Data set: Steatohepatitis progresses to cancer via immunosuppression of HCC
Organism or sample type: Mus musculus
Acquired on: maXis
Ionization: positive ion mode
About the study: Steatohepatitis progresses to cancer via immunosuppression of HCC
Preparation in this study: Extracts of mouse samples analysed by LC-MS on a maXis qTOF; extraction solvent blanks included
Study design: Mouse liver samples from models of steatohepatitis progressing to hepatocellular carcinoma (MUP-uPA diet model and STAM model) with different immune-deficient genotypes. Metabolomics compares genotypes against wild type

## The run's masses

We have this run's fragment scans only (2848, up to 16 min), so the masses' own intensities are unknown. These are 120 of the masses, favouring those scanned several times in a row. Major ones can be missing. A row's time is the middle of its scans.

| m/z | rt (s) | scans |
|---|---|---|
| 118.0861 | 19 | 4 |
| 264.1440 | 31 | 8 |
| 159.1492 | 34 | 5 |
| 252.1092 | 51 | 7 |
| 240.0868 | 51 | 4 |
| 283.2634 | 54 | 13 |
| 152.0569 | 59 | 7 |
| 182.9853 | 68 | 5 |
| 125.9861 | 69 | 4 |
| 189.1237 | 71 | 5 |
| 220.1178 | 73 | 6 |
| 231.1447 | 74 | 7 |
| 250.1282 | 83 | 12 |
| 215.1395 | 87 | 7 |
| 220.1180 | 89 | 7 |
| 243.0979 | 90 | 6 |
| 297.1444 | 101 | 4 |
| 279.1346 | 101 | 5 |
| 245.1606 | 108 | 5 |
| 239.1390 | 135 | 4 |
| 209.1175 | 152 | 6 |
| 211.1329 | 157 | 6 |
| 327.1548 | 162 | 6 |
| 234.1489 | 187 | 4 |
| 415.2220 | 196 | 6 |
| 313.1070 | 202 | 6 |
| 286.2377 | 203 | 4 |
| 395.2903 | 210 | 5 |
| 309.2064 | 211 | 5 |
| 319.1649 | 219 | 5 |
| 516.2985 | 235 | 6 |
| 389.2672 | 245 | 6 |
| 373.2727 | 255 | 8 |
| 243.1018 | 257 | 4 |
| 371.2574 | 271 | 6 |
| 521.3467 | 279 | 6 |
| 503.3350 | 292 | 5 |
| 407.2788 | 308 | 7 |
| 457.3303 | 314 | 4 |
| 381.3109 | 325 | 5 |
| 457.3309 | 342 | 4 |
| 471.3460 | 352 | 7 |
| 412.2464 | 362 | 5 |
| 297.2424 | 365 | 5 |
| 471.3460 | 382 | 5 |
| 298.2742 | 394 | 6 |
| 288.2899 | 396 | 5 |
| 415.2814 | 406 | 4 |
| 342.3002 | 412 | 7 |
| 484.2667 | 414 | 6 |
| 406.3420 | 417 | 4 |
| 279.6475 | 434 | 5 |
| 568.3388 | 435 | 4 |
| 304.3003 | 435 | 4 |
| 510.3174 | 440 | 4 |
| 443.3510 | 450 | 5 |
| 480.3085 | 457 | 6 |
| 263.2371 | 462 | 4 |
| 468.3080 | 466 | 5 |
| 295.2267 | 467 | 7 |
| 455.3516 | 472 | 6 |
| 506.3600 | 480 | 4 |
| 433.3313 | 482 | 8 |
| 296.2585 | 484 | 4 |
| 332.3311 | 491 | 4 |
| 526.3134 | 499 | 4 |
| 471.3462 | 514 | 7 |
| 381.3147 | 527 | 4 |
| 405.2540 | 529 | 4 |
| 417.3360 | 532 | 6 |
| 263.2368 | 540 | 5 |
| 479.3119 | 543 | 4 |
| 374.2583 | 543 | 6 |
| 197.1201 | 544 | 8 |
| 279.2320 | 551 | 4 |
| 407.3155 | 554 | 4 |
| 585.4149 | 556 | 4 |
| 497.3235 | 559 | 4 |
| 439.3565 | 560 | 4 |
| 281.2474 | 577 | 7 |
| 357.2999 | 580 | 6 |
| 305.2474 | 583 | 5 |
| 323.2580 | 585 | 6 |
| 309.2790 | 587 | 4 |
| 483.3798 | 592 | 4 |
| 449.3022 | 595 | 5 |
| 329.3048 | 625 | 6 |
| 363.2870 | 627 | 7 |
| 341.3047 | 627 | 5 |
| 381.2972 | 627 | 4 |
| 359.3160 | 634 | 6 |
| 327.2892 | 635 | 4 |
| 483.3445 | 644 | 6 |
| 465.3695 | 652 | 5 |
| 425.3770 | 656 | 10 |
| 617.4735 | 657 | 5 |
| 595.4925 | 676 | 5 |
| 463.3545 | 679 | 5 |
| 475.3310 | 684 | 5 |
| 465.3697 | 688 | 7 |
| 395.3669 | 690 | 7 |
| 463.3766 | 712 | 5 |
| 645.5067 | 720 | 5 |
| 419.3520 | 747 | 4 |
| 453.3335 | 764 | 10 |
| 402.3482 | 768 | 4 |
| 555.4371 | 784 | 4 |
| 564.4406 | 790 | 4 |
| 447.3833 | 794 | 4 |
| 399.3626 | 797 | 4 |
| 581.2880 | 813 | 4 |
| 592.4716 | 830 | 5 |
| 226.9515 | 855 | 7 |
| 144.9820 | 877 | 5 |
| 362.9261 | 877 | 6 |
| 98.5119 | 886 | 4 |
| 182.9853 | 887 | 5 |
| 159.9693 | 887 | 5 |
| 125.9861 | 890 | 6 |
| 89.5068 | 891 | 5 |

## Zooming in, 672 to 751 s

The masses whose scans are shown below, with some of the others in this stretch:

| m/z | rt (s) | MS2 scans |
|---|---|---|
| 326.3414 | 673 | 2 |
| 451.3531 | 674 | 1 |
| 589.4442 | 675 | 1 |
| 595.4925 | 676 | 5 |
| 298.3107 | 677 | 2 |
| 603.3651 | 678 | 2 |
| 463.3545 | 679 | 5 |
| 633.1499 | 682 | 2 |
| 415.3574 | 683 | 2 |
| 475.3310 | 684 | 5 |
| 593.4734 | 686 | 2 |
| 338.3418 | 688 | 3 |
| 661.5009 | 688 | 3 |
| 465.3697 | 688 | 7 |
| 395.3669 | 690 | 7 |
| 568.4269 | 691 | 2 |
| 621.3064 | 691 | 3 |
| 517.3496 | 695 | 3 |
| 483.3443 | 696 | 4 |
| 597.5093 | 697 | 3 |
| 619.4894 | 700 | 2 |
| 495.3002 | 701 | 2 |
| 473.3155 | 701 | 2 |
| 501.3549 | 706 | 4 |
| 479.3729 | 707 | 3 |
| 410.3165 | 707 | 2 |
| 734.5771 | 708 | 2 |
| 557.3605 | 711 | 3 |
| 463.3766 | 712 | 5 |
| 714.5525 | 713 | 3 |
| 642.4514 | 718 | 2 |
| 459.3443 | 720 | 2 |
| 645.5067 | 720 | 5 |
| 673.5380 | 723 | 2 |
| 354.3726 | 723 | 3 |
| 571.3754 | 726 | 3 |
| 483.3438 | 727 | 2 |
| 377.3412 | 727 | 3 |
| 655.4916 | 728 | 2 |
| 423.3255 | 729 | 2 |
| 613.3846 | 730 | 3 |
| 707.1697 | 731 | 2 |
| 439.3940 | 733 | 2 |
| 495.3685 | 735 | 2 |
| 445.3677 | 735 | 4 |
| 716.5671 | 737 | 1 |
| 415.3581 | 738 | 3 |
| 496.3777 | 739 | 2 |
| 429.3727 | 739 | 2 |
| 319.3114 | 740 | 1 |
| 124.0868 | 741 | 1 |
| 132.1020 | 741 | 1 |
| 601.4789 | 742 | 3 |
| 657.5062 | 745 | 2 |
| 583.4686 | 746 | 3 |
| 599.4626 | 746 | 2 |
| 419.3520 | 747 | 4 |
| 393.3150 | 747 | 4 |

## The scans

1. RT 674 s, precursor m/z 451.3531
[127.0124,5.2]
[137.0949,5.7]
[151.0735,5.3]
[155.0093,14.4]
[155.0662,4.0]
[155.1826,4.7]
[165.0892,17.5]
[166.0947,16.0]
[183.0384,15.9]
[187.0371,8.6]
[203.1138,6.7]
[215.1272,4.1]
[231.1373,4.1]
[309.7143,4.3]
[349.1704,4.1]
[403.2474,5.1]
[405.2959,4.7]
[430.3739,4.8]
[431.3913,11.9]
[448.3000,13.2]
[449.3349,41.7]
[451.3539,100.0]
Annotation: Ion formula probably C29H48NaO2+. Another ion of the same compound would help confirm this.

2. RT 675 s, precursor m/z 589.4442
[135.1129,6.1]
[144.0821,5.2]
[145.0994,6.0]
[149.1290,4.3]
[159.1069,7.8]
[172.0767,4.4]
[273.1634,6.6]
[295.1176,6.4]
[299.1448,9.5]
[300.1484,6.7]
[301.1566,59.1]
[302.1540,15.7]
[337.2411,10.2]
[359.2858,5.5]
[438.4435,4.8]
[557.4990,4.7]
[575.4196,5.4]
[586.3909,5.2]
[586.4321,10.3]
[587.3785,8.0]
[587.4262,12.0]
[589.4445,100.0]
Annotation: Low-mass fragments fit 135.1129 C5H15N2O2+. Formula: undetermined. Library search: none.

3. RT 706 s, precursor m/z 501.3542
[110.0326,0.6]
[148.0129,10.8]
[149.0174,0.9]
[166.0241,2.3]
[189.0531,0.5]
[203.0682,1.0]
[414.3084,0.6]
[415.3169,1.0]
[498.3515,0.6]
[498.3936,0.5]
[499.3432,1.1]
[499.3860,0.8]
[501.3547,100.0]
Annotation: Composition C29H50NaO5+; not identified further. Another ion of the same compound would help confirm this. Estimated probability 0.90.
Assigned peaks: m/z 501.3547 precursor; m/z 415.3169 C25H44NaO3+ (C4H6O2 lost); m/z 203.0682 C10H12NaO3+; m/z 148.0129 C6H5NaO3+•

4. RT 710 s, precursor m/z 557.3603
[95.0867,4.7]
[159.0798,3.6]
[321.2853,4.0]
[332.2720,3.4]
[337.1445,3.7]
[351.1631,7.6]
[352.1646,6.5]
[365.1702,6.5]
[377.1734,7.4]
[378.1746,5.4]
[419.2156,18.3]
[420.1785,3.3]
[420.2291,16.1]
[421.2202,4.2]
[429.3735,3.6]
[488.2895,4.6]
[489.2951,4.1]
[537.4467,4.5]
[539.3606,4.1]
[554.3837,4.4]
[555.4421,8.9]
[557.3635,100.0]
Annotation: Formula: undetermined. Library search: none.

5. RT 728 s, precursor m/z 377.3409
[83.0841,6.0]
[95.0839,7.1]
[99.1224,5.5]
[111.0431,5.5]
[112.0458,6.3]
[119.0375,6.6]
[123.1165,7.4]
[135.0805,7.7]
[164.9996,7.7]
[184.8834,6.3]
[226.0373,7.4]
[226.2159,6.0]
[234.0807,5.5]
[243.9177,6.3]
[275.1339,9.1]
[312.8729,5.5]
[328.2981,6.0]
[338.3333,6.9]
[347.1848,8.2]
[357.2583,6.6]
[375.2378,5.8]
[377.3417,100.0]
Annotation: Ion formula probably C25H45O2+. A better scan would help confirm this.

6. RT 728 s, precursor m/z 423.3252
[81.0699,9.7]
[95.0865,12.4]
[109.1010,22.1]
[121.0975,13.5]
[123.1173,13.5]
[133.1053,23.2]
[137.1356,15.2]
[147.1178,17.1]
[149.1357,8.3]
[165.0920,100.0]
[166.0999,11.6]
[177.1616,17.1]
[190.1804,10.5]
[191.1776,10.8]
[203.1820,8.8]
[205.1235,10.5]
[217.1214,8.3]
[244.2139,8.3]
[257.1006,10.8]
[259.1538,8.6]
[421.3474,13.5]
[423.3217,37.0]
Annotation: Composition C29H43O2+; not identified further. A better scan would help confirm this.

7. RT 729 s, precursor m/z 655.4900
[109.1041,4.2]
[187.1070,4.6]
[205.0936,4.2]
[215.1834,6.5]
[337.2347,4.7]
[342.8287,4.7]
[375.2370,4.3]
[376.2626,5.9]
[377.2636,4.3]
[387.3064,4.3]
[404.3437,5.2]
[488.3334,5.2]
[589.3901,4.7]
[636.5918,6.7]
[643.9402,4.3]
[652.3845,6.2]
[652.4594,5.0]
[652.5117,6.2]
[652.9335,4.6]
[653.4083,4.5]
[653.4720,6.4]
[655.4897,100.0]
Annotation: Ion formula probably C39H68NaO6+. Another ion of the same compound would help confirm this.

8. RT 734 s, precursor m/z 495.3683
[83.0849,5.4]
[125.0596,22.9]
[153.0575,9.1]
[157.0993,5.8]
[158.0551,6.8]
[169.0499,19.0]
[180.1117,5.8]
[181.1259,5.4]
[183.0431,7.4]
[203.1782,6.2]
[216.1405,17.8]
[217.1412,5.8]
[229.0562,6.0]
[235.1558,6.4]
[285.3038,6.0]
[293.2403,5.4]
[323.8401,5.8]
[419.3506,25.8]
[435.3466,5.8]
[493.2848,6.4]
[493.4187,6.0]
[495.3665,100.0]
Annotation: Ion formula probably C29H51O6+.

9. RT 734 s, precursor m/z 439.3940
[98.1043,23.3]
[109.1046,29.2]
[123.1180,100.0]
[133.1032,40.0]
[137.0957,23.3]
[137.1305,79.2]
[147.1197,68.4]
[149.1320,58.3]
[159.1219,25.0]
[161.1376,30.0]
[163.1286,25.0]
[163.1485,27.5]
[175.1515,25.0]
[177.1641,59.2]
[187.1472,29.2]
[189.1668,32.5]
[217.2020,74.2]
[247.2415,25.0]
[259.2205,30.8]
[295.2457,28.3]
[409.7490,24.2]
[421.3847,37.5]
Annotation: Low-mass fragments fit 163.1485 C12H19+, 149.1320 C11H17+. Formula: undetermined. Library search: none.

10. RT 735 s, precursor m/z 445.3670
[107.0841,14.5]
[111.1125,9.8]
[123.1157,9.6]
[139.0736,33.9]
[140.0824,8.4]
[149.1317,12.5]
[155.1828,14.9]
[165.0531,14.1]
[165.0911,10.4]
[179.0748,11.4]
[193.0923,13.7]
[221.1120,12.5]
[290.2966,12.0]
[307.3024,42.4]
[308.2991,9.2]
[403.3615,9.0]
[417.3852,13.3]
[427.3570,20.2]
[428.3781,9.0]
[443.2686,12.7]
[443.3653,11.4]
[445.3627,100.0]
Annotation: Losses from the precursor: H2O to 427.3570. Low-mass fragments fit 149.1317 C11H17+. Formula: undetermined. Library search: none.

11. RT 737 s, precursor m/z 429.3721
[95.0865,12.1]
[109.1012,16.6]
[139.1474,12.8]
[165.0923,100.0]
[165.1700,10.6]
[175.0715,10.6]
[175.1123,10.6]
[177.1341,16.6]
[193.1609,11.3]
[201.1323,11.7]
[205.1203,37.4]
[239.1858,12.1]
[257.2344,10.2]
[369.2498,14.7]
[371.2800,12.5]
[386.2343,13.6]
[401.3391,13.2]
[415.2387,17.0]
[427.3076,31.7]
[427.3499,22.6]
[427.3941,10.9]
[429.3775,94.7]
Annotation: Low-mass fragments fit 139.1474 C10H19+, 109.1012 C8H13+. Formula: undetermined. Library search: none.

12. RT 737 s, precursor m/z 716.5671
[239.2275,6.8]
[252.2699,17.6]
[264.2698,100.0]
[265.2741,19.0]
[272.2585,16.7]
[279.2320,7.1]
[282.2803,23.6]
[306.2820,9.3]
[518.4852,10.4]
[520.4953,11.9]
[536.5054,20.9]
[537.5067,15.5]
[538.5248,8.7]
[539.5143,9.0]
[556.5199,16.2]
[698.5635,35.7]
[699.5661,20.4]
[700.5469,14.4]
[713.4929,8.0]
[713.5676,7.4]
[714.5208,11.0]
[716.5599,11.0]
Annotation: Composition C40H78NO9+; not identified further.

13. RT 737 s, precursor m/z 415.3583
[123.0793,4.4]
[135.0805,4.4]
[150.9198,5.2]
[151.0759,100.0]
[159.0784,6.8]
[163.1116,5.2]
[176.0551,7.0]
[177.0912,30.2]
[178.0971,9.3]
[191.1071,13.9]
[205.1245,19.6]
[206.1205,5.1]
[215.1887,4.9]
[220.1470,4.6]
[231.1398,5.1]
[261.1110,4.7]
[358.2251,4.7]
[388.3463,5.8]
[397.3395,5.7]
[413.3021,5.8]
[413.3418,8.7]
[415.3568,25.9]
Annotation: Ion formula probably C28H47O2+. Estimated probability 0.58.
Assigned peaks: m/z 415.3568 precursor; m/z 191.1071 C12H15O2+; m/z 177.0912 C11H13O2+; m/z 163.1116 C11H15O+; m/z 151.0759 C9H11O2+; m/z 135.0805 C9H11O+
Structure candidates for C28H46O2 [M+H]+, most likely first: CC(=CCCC1(C)CCc2cc(O)c(C)c(C)c2O1)CCCC(C)CCCC(C)C (14%); CC(C)=CCCC(C)CCCC(C)CCCC1(C)CCc2cc(O)c(C)c(C)c2O1 (9%); CC(=CCCC1(C)CCc2c(C)c(O)cc(C)c2O1)CCCC(C)CCCC(C)C (8%); CC(=CCCC(C)CCCC1(C)CCc2c(C)c(O)cc(C)c2O1)CCCC(C)C (7%); CC(=CCCC(C)CCCC1(C)CCc2cc(O)c(C)c(C)c2O1)CCCC(C)C (7%); other (55%)

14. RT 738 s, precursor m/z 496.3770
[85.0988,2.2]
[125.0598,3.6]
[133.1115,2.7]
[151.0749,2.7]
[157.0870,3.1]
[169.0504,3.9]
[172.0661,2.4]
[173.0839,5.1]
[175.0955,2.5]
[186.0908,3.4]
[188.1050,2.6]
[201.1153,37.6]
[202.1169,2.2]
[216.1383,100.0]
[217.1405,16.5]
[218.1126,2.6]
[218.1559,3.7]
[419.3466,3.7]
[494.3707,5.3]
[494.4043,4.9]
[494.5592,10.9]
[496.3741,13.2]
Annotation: Ranked ion formulas (unconfirmed): C25H55NO6P+ 0.33. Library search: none.

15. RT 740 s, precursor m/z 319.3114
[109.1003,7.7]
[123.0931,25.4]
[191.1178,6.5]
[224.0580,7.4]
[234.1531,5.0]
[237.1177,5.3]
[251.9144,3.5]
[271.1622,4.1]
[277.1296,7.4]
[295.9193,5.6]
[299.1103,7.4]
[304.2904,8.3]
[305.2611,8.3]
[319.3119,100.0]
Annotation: Ion formula probably C21H39N2+. A better scan would help confirm this.

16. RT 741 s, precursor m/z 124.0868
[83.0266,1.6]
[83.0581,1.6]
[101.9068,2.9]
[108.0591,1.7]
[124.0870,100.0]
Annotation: Ion formula probably C6H10N3+.

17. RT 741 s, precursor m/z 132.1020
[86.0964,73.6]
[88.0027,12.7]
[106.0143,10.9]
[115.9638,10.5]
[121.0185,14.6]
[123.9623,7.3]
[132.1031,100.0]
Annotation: [M+H]+ of C6H13NO2; a weak lead is Leucine, CC(C)CC(N)C(=O)O or something close to it. Estimated probability 0.51. Class: Carboxylic acids and derivatives.
Assigned peaks: m/z 132.1031 precursor; m/z 86.0964 C5H12N+ (CH2O2 lost)

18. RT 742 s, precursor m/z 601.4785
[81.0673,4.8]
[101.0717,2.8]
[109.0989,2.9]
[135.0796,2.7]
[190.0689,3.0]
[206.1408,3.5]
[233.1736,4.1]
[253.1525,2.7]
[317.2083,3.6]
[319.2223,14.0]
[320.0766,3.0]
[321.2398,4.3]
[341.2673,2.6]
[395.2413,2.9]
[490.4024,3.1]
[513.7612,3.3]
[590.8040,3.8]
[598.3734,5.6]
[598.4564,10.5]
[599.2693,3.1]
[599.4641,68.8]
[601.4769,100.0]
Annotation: Ranked ion formulas (unconfirmed): C33H65N2O7+ 0.19. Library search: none.

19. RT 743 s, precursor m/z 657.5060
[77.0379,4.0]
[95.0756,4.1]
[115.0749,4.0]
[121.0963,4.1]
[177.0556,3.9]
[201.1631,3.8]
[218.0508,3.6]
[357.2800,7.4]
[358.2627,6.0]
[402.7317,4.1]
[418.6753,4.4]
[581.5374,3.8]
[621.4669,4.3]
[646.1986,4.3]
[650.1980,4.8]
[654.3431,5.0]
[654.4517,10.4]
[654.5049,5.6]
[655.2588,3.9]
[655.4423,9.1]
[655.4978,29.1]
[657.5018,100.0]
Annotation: Low-mass fragments fit 77.0379 C6H5+. Formula: undetermined. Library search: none.

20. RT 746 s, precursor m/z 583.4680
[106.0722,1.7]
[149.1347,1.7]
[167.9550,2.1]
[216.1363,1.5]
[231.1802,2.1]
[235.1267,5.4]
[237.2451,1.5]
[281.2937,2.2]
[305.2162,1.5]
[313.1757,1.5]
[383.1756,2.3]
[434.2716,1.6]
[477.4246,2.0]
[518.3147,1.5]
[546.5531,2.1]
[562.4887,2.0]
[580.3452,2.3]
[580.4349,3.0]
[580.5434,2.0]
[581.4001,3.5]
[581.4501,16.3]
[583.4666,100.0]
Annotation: Ion formula probably C36H64NaO4+. Another ion of the same compound would help confirm this.

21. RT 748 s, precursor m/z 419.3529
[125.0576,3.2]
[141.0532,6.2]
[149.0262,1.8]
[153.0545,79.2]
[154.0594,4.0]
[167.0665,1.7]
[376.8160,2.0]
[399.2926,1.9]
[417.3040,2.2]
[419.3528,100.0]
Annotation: C27H47O3+; most likely C27H46O3 as [M+H]+. No structure assigned. A better scan would help confirm this. Estimated probability 0.76.
Assigned peaks: m/z 419.3528 precursor; m/z 153.0545 C8H9O3+

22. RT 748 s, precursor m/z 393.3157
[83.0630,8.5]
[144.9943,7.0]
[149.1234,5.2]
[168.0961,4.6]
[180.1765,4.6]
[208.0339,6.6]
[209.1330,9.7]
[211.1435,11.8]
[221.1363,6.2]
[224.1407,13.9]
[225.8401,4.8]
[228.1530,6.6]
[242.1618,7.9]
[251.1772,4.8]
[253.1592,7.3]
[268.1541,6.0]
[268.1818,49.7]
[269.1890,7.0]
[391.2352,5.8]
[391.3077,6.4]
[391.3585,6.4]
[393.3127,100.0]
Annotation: Ion formula probably C28H41O+. A better scan would help confirm this.

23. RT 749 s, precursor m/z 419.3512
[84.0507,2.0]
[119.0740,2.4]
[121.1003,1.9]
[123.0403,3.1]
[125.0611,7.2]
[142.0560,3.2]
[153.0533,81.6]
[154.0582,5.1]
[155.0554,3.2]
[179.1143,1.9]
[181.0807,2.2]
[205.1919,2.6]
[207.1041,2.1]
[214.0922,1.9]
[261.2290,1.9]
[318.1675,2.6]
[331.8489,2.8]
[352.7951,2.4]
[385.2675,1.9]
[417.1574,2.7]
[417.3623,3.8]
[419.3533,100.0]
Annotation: Ion formula probably C27H47O3+. A better scan would help confirm this.

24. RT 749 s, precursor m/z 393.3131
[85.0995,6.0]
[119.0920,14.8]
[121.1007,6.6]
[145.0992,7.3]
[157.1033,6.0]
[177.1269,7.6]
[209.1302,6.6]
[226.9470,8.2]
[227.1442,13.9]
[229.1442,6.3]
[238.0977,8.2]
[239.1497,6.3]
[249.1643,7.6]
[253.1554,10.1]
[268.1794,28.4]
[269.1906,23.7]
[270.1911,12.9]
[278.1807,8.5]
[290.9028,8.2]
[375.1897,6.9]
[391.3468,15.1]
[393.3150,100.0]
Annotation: Ion formula probably C28H41O+. A better scan would help confirm this.

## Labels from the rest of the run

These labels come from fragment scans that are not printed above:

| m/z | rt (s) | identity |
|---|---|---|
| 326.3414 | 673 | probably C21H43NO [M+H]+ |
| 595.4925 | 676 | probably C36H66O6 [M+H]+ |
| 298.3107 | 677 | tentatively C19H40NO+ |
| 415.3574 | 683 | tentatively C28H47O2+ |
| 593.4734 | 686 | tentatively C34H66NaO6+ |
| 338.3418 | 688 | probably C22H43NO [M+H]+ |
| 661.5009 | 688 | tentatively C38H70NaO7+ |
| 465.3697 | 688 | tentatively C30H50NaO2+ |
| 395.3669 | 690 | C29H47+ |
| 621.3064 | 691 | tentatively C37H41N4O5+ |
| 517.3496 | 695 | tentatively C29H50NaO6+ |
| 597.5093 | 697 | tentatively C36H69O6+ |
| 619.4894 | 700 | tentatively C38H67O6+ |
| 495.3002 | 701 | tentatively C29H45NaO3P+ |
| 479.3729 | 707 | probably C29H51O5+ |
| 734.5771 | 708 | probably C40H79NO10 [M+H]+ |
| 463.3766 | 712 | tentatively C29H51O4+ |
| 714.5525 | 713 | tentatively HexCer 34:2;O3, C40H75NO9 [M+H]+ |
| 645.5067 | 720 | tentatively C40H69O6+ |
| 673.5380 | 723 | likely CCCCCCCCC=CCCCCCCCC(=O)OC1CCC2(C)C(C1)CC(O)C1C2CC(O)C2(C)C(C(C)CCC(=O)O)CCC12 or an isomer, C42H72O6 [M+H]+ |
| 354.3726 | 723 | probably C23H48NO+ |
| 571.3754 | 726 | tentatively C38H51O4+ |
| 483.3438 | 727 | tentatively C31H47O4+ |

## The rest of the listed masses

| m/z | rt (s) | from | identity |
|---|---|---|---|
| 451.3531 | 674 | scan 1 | tentatively C29H48NaO2+ |
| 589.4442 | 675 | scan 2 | unknown |
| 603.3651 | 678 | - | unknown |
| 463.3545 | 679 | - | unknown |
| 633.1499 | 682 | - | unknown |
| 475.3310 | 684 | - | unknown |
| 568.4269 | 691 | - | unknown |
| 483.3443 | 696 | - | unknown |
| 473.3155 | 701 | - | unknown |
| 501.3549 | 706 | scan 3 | probably C29H50NaO5+ |
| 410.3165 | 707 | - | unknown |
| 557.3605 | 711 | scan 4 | unknown |
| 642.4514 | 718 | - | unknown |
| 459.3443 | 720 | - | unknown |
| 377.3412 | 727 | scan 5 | tentatively C25H45O2+ |
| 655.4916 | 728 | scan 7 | tentatively C39H68NaO6+ |
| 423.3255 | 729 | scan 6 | probably C29H43O2+ |
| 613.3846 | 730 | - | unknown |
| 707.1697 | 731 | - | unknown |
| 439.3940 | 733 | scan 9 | unknown |
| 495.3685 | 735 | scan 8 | tentatively C29H51O6+ |
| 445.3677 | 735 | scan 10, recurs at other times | unknown (perhaps background, or a peak's tail) |
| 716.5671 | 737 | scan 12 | probably C40H78NO9+ |
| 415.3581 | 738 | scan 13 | tentatively C28H47O2+ |
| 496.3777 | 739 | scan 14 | unknown |
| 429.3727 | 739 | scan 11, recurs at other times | unknown (perhaps background, or a peak's tail) |
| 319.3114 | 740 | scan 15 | tentatively C21H39N2+ |
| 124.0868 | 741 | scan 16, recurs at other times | tentatively C6H10N3+ (perhaps background, or a peak's tail) |
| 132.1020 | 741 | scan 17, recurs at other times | tentatively Leucine or an isomer, C6H13NO2 [M+H]+ (perhaps background, or a peak's tail) |
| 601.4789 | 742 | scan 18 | unknown |
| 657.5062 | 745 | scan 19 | unknown |
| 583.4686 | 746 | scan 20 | tentatively C36H64NaO4+ |
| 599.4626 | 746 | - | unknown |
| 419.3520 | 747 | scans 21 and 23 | probably C27H46O3 [M+H]+ |
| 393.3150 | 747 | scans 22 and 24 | tentatively C28H41O+ |